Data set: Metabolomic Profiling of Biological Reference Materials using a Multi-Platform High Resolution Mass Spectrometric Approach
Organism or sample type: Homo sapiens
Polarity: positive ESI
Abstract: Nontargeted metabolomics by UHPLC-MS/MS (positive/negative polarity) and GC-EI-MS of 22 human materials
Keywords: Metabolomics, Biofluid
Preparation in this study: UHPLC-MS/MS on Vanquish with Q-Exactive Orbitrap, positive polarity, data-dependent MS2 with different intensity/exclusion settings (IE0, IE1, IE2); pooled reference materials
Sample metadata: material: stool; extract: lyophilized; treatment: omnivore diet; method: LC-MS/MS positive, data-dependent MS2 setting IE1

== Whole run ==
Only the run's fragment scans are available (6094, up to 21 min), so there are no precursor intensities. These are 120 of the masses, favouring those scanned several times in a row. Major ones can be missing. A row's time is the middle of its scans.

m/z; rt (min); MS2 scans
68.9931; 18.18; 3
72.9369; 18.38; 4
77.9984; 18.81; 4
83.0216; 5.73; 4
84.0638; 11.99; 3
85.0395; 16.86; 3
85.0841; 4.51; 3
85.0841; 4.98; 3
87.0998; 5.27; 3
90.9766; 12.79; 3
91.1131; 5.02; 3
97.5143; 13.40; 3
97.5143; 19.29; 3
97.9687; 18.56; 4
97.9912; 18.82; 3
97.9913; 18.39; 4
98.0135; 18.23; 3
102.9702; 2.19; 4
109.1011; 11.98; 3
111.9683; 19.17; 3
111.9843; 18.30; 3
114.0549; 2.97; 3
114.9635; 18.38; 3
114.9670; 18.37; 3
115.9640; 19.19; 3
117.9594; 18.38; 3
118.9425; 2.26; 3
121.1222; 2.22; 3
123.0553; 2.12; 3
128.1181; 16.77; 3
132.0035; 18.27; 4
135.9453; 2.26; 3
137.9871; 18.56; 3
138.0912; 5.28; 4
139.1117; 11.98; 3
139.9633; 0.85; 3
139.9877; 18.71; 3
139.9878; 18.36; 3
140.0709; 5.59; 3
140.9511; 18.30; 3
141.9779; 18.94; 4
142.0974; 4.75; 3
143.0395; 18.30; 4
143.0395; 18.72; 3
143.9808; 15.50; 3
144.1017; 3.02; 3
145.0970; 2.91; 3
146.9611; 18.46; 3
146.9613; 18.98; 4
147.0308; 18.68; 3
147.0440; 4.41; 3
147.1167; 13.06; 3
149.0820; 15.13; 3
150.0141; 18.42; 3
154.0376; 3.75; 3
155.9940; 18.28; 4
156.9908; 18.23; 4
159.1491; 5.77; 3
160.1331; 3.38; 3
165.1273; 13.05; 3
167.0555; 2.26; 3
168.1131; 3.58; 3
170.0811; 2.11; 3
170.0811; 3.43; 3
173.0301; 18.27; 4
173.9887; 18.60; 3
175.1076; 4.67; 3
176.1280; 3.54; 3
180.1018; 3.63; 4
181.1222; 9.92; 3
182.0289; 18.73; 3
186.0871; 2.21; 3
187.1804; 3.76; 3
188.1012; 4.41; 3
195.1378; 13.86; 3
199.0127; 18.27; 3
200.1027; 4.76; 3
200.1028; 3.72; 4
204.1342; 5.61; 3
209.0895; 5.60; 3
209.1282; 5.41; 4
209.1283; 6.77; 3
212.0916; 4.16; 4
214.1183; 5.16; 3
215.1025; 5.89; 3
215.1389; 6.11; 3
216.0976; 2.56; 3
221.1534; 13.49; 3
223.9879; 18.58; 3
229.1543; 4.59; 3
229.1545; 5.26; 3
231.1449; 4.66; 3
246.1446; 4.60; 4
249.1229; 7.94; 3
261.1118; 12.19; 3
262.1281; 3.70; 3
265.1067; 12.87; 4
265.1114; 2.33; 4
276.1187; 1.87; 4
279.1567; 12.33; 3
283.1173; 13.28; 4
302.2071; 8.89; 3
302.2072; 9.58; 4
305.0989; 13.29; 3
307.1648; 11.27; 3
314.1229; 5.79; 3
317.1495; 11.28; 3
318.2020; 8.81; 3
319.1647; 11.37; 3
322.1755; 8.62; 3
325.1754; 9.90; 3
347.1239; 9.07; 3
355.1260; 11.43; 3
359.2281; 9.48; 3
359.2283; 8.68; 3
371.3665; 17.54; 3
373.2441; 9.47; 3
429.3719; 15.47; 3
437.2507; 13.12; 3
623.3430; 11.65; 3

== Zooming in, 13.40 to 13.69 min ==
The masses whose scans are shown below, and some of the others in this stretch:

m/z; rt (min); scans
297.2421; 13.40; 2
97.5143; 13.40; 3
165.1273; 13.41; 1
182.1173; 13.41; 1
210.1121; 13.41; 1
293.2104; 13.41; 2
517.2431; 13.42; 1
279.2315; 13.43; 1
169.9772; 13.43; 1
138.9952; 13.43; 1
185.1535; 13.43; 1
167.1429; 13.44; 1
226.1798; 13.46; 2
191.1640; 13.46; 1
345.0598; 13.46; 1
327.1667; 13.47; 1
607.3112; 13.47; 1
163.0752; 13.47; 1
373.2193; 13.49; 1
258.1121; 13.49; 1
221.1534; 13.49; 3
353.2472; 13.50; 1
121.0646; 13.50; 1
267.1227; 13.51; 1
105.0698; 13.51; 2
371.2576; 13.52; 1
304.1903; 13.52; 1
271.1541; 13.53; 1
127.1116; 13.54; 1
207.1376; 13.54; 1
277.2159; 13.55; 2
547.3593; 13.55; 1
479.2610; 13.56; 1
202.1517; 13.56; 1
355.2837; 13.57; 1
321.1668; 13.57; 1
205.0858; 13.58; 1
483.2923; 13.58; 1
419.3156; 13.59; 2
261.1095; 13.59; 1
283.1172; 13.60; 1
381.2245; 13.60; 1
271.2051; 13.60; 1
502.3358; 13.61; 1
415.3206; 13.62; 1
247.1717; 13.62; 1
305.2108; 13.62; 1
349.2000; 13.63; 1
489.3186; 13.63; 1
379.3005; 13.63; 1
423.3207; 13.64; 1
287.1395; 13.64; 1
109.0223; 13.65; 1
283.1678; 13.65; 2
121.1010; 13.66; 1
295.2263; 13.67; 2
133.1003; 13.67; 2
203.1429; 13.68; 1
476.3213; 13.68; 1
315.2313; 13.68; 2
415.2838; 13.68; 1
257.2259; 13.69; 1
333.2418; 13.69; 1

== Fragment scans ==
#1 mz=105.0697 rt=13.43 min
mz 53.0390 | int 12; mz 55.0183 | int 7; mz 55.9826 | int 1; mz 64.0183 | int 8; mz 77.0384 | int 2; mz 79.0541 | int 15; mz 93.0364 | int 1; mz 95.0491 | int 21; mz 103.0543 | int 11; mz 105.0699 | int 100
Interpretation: Ion formula C8H9+; adduct and structure open.

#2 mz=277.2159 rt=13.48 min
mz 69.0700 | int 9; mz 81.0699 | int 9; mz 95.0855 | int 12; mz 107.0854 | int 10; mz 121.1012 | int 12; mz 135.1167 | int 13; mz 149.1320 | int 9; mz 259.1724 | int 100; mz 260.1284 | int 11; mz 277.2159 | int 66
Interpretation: Ion formula C18H29O2+; adduct and structure open.

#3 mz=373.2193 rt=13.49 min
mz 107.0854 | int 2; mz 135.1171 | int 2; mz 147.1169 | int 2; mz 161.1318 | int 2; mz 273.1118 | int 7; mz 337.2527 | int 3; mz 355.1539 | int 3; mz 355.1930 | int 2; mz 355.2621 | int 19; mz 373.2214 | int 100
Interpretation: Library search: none. No confident formula. By mass alone: 161.1318 C12H17+, 147.1169 C11H15+, 135.1171 C10H15+, 107.0854 C8H11+.

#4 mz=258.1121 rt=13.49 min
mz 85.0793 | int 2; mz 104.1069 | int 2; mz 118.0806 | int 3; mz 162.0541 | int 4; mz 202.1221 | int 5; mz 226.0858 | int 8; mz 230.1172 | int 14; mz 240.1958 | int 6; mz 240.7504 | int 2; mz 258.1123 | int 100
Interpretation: C15H16NO3+; most likely C15H15NO3 as [M+H]+. No structure assigned.
Peak formulas, by exact mass: 162.0541 C9H8NO2+ (C6H8O lost) | 202.1221 C13H16NO+ (C2O2 lost) | 226.0858 C14H12NO2+ (CH4O lost) | 230.1172 C14H16NO2+ (CO lost) | 258.1123 C15H16NO3+ precursor
Candidates for C15H15NO3 [M+H]+, with the chance of each: 3-(3-formyl-2,5-dimethylpyrrol-1-yl)-4-methylbenzoic acid, Cc1ccc(C(=O)O)cc1-n1c(C)cc(C=O)c1C, p=0.11 | other, p=0.89

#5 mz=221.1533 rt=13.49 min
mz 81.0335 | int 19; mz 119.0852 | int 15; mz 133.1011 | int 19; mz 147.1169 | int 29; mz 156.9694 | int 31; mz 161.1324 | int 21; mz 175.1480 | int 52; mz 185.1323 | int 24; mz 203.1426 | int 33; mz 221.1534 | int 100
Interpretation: Ion formula C14H21O2+; adduct and structure open.
Peak formulas, by exact mass: 81.0335 C5H5O+ (C9H16O lost) | 119.0852 C9H11+ (C5H10O2 lost) | 133.1011 C10H13+ (C4H8O2 lost) | 147.1169 C11H15+ (C3H6O2 lost) | 161.1324 C12H17+ (C2H4O2 lost) | 175.1480 C13H19+ (CH2O2 lost) | 185.1323 C14H17+ (2 H2O lost) | 203.1426 C14H19O+ (H2O lost) | 221.1534 C14H21O2+ precursor

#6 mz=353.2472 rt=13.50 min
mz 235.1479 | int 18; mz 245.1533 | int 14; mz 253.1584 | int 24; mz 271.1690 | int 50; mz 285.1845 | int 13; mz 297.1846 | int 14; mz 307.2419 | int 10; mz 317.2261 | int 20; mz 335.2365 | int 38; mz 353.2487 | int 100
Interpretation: Ion formula C24H33O2+; adduct and structure open. Class: Steroids and steroid derivatives.
Peak formulas, by exact mass: 235.1479 C18H19+ (C6H14O2 lost) | 245.1533 C16H21O2+ (C8H12 lost) | 253.1584 C18H21O+ (C6H12O lost) | 271.1690 C18H23O2+ (C6H10 lost) | 285.1845 C19H25O2+ (C5H8 lost) | 297.1846 C20H25O2+ (C4H8 lost) | 307.2419 C23H31+ (CH2O2 lost) | 317.2261 C24H29+ (2 H2O lost) | 335.2365 C24H31O+ (H2O lost) | 353.2487 C24H33O2+ precursor

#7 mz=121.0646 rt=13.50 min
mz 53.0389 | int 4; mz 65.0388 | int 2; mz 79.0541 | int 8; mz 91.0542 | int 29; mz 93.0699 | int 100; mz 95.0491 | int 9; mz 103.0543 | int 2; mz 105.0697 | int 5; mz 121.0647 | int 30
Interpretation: Ion formula C8H9O+; adduct and structure open.
Peak formulas, by exact mass: 53.0389 C4H5+ (C4H4O lost) | 79.0541 C6H7+ (C2H2O lost) | 91.0542 C7H7+ (CH2O lost) | 93.0699 C7H9+ (CO lost) | 95.0491 C6H7O+ (C2H2 lost) | 121.0647 C8H9O+ precursor

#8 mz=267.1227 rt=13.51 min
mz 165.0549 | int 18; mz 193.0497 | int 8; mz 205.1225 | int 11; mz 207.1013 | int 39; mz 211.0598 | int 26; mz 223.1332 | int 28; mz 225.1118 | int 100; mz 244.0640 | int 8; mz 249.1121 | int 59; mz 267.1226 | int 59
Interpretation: Ion formula C14H19O5+; adduct and structure open.
Peak formulas, by exact mass: 165.0549 C9H9O3+ (C5H10O2 lost) | 193.0497 C10H9O4+ (C4H10O lost) | 205.1225 C13H17O2+ (CH2O3 lost) | 207.1013 C12H15O3+ (C2H4O2 lost) | 211.0598 C10H11O5+ (C4H8 lost) | 223.1332 C13H19O3+ (CO2 lost) | 225.1118 C12H17O4+ (C2H2O lost) | 249.1121 C14H17O4+ (H2O lost) | 267.1226 C14H19O5+ precursor

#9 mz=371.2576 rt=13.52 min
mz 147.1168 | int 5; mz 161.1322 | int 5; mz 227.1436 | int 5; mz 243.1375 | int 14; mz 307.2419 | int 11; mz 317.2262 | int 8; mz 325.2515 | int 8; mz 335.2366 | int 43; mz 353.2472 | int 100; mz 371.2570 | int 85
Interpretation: Ion formula C24H35O3+; adduct and structure open.
Peak formulas, by exact mass: 147.1168 C11H15+ | 161.1322 C12H17+ | 227.1436 C16H19O+ (C8H16O2 lost) | 243.1375 C16H19O2+ (C8H16O lost) | 307.2419 C23H31+ (CH2O2 + H2O lost) | 317.2262 C24H29+ (3 H2O lost) | 325.2515 C23H33O+ (CH2O2 lost) | 335.2366 C24H31O+ (2 H2O lost) | 353.2472 C24H33O2+ (H2O lost) | 371.2570 C24H35O3+ precursor

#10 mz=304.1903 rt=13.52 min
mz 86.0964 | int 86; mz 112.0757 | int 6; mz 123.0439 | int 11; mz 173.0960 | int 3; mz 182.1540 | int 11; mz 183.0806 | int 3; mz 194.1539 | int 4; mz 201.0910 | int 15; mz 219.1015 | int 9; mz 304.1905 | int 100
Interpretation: Ion formula C18H26NO3+; adduct and structure open.
Peak formulas, by exact mass: 86.0964 C5H12N+ | 112.0757 C6H10NO+ (C12H16O2 lost) | 123.0439 C7H7O2+ (C11H19NO lost) | 182.1540 C11H20NO+ (C7H6O2 lost) | 194.1539 C12H20NO+ (C6H6O2 lost) | 201.0910 C13H13O2+ (C5H13NO lost) | 219.1015 C13H15O3+ (C5H11N lost) | 304.1905 C18H26NO3+ precursor

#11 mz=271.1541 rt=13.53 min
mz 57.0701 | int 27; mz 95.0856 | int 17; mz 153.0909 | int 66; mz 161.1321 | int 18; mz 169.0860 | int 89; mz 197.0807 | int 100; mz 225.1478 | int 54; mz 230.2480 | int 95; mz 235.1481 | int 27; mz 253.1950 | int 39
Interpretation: C14H23O5+; most likely C14H22O5 as [M+H]+. No structure assigned.
Peak formulas, by exact mass: 57.0701 C4H9+ | 95.0856 C7H11+ (C7H12O5 lost) | 153.0909 C9H13O2+ (C5H10O3 lost) | 161.1321 C12H17+ (C2H6O5 lost) | 169.0860 C9H13O3+ (C5H10O2 lost) | 197.0807 C10H13O4+ (C4H10O lost) | 225.1478 C13H21O3+ (CH2O2 lost)

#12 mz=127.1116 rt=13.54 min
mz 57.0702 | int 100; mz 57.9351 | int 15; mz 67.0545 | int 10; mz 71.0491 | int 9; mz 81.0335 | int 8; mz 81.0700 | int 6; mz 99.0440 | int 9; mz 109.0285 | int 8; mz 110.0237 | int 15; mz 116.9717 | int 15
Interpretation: Ion formula C8H15O+; adduct and structure open.
Peak formulas, by exact mass: 57.0702 C4H9+ (C4H6O lost) | 67.0545 C5H7+ (C3H8O lost) | 71.0491 C4H7O+ (C4H8 lost) | 81.0700 C6H9+ (C2H6O lost)
Candidates for C8H16O2 [M+H-H2O]+, with the chance of each: octanoate, CCCCCCCC(=O)O, p=0.37 | Valproic acid, CCCC(CCC)C(=O)O, p=0.25 | 2-Methylheptanoic acid, CCCCCC(C)C(=O)O, p=0.05 | 6-Methylheptanoic acid, CC(C)CCCCC(=O)O, p=0.03 | other, p=0.30

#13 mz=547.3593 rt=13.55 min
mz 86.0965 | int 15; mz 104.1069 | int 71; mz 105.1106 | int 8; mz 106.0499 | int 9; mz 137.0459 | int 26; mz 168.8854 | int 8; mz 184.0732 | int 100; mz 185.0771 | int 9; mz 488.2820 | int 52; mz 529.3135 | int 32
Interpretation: A weak lead: LPC 20:3, C28H52NO7P, [M+H]+. What was isolated is the M+1 isotope of that ion.

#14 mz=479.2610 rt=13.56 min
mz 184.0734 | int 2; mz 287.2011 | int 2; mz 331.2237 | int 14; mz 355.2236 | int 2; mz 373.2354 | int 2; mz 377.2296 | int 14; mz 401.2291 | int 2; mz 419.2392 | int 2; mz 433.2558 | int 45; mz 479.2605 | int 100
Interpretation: Tentative composition C24H40NaO8+.
Peak formulas, by exact mass: 287.2011 C19H27O2+ | 331.2237 C19H32NaO3+ (C5H8O5 lost) | 355.2236 C21H32NaO3+ (C3H8O5 lost) | 373.2354 C21H34NaO4+ (C3H6O4 lost) | 377.2296 C20H34NaO5+ (C4H6O3 lost) | 419.2392 C22H36NaO6+ (C2H4O2 lost) | 433.2558 C23H38NaO6+ (CH2O2 lost) | 479.2605 C24H40NaO8+ precursor

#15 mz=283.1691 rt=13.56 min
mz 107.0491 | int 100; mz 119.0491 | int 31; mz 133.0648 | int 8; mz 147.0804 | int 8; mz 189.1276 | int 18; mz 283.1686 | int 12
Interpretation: Ion formula C19H23O2+; adduct and structure open.
Peak formulas, by exact mass: 107.0491 C7H7O+ (C12H16O lost) | 119.0491 C8H7O+ (C11H16O lost) | 133.0648 C9H9O+ (C10H14O lost) | 147.0804 C10H11O+ (C9H12O lost) | 189.1276 C13H17O+ (C6H6O lost) | 283.1686 C19H23O2+ precursor

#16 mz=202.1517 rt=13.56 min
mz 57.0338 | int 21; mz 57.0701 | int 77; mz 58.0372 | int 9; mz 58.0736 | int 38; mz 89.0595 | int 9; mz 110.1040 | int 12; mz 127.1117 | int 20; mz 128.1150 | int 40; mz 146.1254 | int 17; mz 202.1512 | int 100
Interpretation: Ion formula C11H21O3+; adduct and structure open. What was isolated is the M+1 isotope of that ion.

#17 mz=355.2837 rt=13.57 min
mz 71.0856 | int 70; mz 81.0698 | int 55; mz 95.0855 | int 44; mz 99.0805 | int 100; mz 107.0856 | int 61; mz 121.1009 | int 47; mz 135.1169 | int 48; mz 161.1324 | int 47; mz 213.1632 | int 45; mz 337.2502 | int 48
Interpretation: Tentative composition C21H39O4+.
Peak formulas, by exact mass: 71.0856 C5H11+ | 81.0698 C6H9+ | 95.0855 C7H11+ | 99.0805 C6H11O+ | 107.0856 C8H11+ | 121.1009 C9H13+ | 135.1169 C10H15+ | 161.1324 C12H17+

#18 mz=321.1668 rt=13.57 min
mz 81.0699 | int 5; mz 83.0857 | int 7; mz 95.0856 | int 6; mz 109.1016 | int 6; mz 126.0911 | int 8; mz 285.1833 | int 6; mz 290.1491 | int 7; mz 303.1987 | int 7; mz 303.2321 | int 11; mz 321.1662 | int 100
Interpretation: Tentative composition C13H25N2O7+. This spectrum alone may not be enough to confirm it.

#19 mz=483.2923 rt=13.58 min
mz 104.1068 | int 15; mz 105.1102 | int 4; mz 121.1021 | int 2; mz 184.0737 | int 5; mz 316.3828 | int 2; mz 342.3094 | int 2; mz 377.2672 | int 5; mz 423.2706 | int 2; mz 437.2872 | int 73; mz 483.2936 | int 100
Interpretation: Tentative composition C24H44NaO8+. This ion alone may not settle the call.
Peak formulas, by exact mass: 437.2872 C23H42NaO6+ (CH2O2 lost) | 483.2936 C24H44NaO8+ precursor

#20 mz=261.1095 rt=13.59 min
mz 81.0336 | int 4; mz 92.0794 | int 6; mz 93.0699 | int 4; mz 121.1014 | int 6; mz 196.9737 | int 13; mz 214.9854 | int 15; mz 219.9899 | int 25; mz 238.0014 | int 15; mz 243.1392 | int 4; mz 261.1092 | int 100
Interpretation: Tentative composition C13H18NaO4+. A better scan would help confirm this.

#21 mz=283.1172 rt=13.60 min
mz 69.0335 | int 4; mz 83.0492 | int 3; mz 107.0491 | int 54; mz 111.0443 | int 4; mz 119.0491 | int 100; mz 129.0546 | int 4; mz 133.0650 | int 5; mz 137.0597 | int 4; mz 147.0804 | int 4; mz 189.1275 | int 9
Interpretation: C14H19O6+; most likely C14H18O6 as [M+H]+. No structure assigned.
Peak formulas, by exact mass: 69.0335 C4H5O+ | 107.0491 C7H7O+ (C7H12O5 lost) | 111.0443 C6H7O2+ (C8H12O4 lost) | 119.0491 C8H7O+ (C6H12O5 lost) | 133.0650 C9H9O+ (C5H10O5 lost)

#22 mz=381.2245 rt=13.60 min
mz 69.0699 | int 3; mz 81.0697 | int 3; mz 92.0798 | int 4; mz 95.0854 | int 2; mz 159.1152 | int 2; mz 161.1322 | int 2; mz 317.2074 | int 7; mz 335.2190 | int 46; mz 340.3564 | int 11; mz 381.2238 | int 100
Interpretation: Tentative composition C19H34NaO6+.
Peak formulas, by exact mass: 69.0699 C5H9+ | 81.0697 C6H9+ | 95.0854 C7H11+ | 317.2074 C18H30NaO3+ (CH2O2 + H2O lost) | 335.2190 C18H32NaO4+ (CH2O2 lost) | 381.2238 C19H34NaO6+ precursor

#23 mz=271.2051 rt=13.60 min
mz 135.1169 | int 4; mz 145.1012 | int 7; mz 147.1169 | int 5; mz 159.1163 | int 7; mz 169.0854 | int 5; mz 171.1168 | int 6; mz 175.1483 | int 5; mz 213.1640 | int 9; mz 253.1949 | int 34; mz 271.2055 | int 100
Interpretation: Ion formula C19H27O+; adduct and structure open.
Peak formulas, by exact mass: 135.1169 C10H15+ (C9H12O lost) | 145.1012 C11H13+ (C8H14O lost) | 147.1169 C11H15+ (C8H12O lost) | 159.1163 C12H15+ (C7H12O lost) | 171.1168 C13H15+ (C6H12O lost) | 175.1483 C13H19+ (C6H8O lost) | 213.1640 C16H21+ (C3H6O lost) | 253.1949 C19H25+ (H2O lost) | 271.2055 C19H27O+ precursor

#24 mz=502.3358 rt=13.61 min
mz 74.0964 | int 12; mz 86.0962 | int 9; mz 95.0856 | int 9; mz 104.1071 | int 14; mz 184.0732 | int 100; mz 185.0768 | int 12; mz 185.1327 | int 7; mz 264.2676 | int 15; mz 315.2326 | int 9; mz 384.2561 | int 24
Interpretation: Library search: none. No confident formula. By mass alone: 104.1071 C5H14NO+, 95.0856 C7H11+, 86.0962 C5H12N+, 74.0964 C4H12N+.

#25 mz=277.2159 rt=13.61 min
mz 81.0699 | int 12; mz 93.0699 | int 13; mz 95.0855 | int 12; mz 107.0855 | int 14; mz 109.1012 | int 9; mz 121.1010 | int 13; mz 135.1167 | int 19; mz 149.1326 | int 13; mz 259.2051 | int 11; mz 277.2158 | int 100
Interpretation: Ion formula C18H29O2+; adduct and structure open.
Peak formulas, by exact mass: 81.0699 C6H9+ (C12H20O2 lost) | 93.0699 C7H9+ (C11H20O2 lost) | 95.0855 C7H11+ (C11H18O2 lost) | 107.0855 C8H11+ (C10H18O2 lost) | 109.1012 C8H13+ (C10H16O2 lost) | 121.1010 C9H13+ (C9H16O2 lost) | 135.1167 C10H15+ (C8H14O2 lost) | 149.1326 C11H17+ (C7H12O2 lost) | 259.2051 C18H27O+ (H2O lost) | 277.2158 C18H29O2+ precursor

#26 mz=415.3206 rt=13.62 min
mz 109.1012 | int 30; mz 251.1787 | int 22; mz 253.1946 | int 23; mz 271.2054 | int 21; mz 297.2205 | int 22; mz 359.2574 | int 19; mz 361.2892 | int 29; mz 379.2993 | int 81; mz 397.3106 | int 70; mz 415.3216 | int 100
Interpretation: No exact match. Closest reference: 5beta-Bufol, CC(CCCC(C)(O)CO)C1CCC2C3C(O)CC4CC(O)CCC4(C)C3CC(O)C12C ([M+H-2H2O]+ 417.3363), shifted by -2.0157 (-H2). Ion formula C27H43O3+. The link is tentative.
Peak formulas, by exact mass: 109.1012 C8H13+ | 253.1946 C19H25+ (C8H18O3 lost) | 271.2054 C19H27O+ (C8H16O2 lost) | 297.2205 C21H29O+ (C6H14O2 lost) | 361.2892 C27H37+ (3 H2O lost) | 379.2993 C27H39O+ (2 H2O lost) | 397.3106 C27H41O2+ (H2O lost) | 415.3216 C27H43O3+ precursor

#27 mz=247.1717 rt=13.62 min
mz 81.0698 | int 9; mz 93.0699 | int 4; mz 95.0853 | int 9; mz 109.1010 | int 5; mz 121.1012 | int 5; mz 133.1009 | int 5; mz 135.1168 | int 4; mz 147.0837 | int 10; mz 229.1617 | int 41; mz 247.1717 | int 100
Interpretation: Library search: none. Ranked ion formulas (unconfirmed): C13H27O2S+, score 0.76. The first would be C13H26O2S as [M+H]+. Under C13H27O2S+: peaks explained: 229.1617 C13H25OS+, 147.0837 C7H15OS+, 135.1168 C10H15+, 133.1009 C10H13+, 121.1012 C9H13+, 109.1010 C8H13+, 95.0853 C7H11+, 93.0699 C7H9+, 81.0698 C6H9+. Mass differences fit H2O to 229.1617.

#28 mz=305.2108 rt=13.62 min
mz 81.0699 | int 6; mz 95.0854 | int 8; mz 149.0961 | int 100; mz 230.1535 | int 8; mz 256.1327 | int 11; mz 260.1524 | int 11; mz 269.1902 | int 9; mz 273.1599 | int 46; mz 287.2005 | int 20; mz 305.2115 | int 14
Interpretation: C19H29O3+; most likely C19H28O3 as [M+H]+. No structure assigned.
Peak formulas, by exact mass: 81.0699 C6H9+ | 95.0854 C7H11+ | 149.0961 C10H13O+ (C9H16O2 lost) | 269.1902 C19H25O+ (2 H2O lost) | 287.2005 C19H27O2+ (H2O lost) | 305.2115 C19H29O3+ precursor

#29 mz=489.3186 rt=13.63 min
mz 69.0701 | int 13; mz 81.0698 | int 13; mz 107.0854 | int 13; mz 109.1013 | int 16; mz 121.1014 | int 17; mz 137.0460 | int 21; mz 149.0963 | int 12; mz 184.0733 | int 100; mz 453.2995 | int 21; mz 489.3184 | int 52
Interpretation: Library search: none. No confident formula. By mass alone: 149.0963 C10H13O+, 137.0460 C5H5N4O+, 121.1014 C9H13+, 109.1013 C8H13+, 107.0854 C8H11+, 81.0698 C6H9+, 69.0701 C5H9+.

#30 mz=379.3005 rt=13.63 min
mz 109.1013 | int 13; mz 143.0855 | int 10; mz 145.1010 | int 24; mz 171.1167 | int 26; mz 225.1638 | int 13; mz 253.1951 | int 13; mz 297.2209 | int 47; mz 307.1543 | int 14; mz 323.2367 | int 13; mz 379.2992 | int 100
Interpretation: Ion formula C27H39O+; adduct and structure open. Class: Steroids and steroid derivatives.
Peak formulas, by exact mass: 109.1013 C8H13+ | 143.0855 C11H11+ | 145.1010 C11H13+ | 171.1167 C13H15+ | 225.1638 C17H21+ (C10H18O lost) | 253.1951 C19H25+ (C8H14O lost) | 297.2209 C21H29O+ (C6H10 lost) | 323.2367 C23H31O+ (C4H8 lost) | 379.2992 C27H39O+ precursor

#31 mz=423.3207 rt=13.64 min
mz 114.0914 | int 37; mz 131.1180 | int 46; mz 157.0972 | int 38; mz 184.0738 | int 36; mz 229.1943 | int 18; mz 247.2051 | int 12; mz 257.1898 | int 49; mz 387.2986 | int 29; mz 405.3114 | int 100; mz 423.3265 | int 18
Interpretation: Formula C24H42N2O4 ([M+H]+), rings plus double bonds: 5. No structure assigned.
Peak formulas, by exact mass: 114.0914 C6H12NO+ | 131.1180 C6H15N2O+ | 157.0972 C7H13N2O2+ | 229.1943 C17H25+ (C7H18N2O4 lost) | 247.2051 C17H27O+ (C7H16N2O3 lost) | 405.3114 C24H41N2O3+ (H2O lost) | 423.3265 C24H43N2O4+ precursor

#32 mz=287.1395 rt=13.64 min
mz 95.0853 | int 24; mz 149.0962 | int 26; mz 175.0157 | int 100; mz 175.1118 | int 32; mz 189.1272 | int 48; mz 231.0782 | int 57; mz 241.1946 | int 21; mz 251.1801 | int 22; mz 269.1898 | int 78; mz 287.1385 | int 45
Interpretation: C14H24O4P+; most likely C14H23O4P as [M+H]+. No structure assigned. A better scan would help confirm this.
Peak formulas, by exact mass: 95.0853 C7H11+ (C7H13O4P lost) | 149.0962 C10H13O+ (C4H11O3P lost) | 175.0157 C6H8O4P+ (C8H16 lost) | 175.1118 C12H15O+ | 189.1272 C13H17O+ | 231.0782 C10H16O4P+ (C4H8 lost) | 287.1385 C14H24O4P+ precursor
Candidates for C14H23O4P [M+H]+, with the chance of each: (2,4-ditert-butylphenyl) dihydrogen phosphate, CC(C)(C)c1ccc(OP(=O)(O)O)c(C(C)(C)C)c1, p=0.27 | (3,5-ditert-butylphenyl) dihydrogen phosphate, CC(C)(C)c1cc(OP(=O)(O)O)cc(C(C)(C)C)c1, p=0.14 | other, p=0.59

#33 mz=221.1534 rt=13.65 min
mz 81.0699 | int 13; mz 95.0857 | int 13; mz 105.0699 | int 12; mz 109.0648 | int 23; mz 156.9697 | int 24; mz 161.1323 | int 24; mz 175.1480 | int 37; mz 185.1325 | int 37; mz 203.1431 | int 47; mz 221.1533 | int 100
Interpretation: Ion formula C14H21O2+; adduct and structure open.
Peak formulas, by exact mass: 81.0699 C6H9+ (C8H12O2 lost) | 95.0857 C7H11+ (C7H10O2 lost) | 105.0699 C8H9+ (C6H12O2 lost) | 109.0648 C7H9O+ (C7H12O lost) | 161.1323 C12H17+ (C2H4O2 lost) | 175.1480 C13H19+ (CH2O2 lost) | 185.1325 C14H17+ (2 H2O lost) | 203.1431 C14H19O+ (H2O lost) | 221.1533 C14H21O2+ precursor

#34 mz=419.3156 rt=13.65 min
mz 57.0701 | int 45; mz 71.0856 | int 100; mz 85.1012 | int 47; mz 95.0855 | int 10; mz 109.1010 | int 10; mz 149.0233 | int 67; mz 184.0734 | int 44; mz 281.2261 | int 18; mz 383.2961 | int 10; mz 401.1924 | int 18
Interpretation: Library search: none. Ranked ion formulas (unconfirmed): C26H43O4+, score 0.82. Under C26H43O4+: assigned ions: 149.0233 C8H5O3+, 109.1010 C8H13+, 95.0855 C7H11+, 85.1012 C6H13+, 71.0856 C5H11+, 57.0701 C4H9+.

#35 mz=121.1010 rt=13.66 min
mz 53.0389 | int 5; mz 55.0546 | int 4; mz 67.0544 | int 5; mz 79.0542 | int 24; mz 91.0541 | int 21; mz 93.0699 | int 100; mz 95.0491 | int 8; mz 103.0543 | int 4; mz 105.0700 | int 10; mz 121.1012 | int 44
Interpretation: Ion formula C9H13+; adduct and structure open.
Peak formulas, by exact mass: 53.0389 C4H5+ (C5H8 lost) | 67.0544 C5H7+ (C4H6 lost) | 79.0542 C6H7+ (C3H6 lost) | 91.0541 C7H7+ (C2H6 lost) | 93.0699 C7H9+ (C2H4 lost) | 105.0700 C8H9+ (CH4 lost) | 121.1012 C9H13+ precursor

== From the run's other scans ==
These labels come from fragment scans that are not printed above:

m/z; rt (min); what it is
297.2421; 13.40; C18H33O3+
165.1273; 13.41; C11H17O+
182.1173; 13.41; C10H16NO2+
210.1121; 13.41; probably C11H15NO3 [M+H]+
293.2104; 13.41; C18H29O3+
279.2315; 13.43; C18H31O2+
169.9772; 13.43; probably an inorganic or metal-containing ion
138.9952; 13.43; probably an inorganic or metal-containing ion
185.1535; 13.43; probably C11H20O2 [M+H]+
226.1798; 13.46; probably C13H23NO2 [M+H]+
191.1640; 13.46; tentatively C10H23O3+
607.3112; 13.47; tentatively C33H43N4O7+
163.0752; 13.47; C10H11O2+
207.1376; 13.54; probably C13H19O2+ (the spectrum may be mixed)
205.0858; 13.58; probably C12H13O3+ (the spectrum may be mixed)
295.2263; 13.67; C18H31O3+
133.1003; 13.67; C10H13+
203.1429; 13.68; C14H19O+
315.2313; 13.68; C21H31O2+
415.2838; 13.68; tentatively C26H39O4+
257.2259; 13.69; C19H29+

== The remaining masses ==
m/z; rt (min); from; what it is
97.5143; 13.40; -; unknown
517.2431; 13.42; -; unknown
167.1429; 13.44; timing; probably [M+H-H2O]+ of the molecule that gives 185.1535 (C11H20O2)
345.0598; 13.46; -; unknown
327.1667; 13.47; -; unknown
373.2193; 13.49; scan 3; unknown
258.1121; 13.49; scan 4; probably C15H15NO3 [M+H]+
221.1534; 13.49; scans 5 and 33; C14H21O2+
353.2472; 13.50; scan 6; C24H33O2+
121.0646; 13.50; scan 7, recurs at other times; C8H9O+ (perhaps background, or a peak's tail)
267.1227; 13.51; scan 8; C14H19O5+
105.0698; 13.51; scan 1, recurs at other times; probably C8H9+ (perhaps background, or a peak's tail)
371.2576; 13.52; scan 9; C24H35O3+
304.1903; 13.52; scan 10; C18H26NO3+
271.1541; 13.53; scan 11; probably C14H22O5 [M+H]+
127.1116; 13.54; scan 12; C8H15O+
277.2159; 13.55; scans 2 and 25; probably C18H29O2+
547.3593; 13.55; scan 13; perhaps an isotope peak of C28H53NO7P+
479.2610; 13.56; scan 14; tentatively C24H40NaO8+
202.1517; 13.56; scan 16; perhaps an isotope peak of C11H21O3+
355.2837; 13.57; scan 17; tentatively C21H39O4+
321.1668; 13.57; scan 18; tentatively C13H25N2O7+
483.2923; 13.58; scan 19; tentatively C24H44NaO8+
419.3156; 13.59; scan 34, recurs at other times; unknown (perhaps background, or a peak's tail)
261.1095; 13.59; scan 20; tentatively C13H18NaO4+
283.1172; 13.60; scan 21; probably C14H18O6 [M+H]+
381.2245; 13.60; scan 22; tentatively C19H34NaO6+
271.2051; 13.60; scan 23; C19H27O+
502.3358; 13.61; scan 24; unknown
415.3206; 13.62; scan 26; C27H43O3+
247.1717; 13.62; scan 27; unknown
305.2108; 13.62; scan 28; probably C19H28O3 [M+H]+
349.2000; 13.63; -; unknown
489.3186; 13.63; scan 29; unknown
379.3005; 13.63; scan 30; C27H39O+
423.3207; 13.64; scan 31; probably C24H42N2O4 [M+H]+
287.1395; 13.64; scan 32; probably C14H23O4P [M+H]+
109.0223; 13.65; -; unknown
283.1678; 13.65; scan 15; C19H23O2+
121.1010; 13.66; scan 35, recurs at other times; C9H13+ (perhaps background, or a peak's tail)
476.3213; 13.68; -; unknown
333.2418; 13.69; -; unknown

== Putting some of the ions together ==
- At 13.43 min, 2 masses probably come from one molecule, C11H20O2: 185.1535 [M+H]+ and 167.1429 [M+H-H2O]+.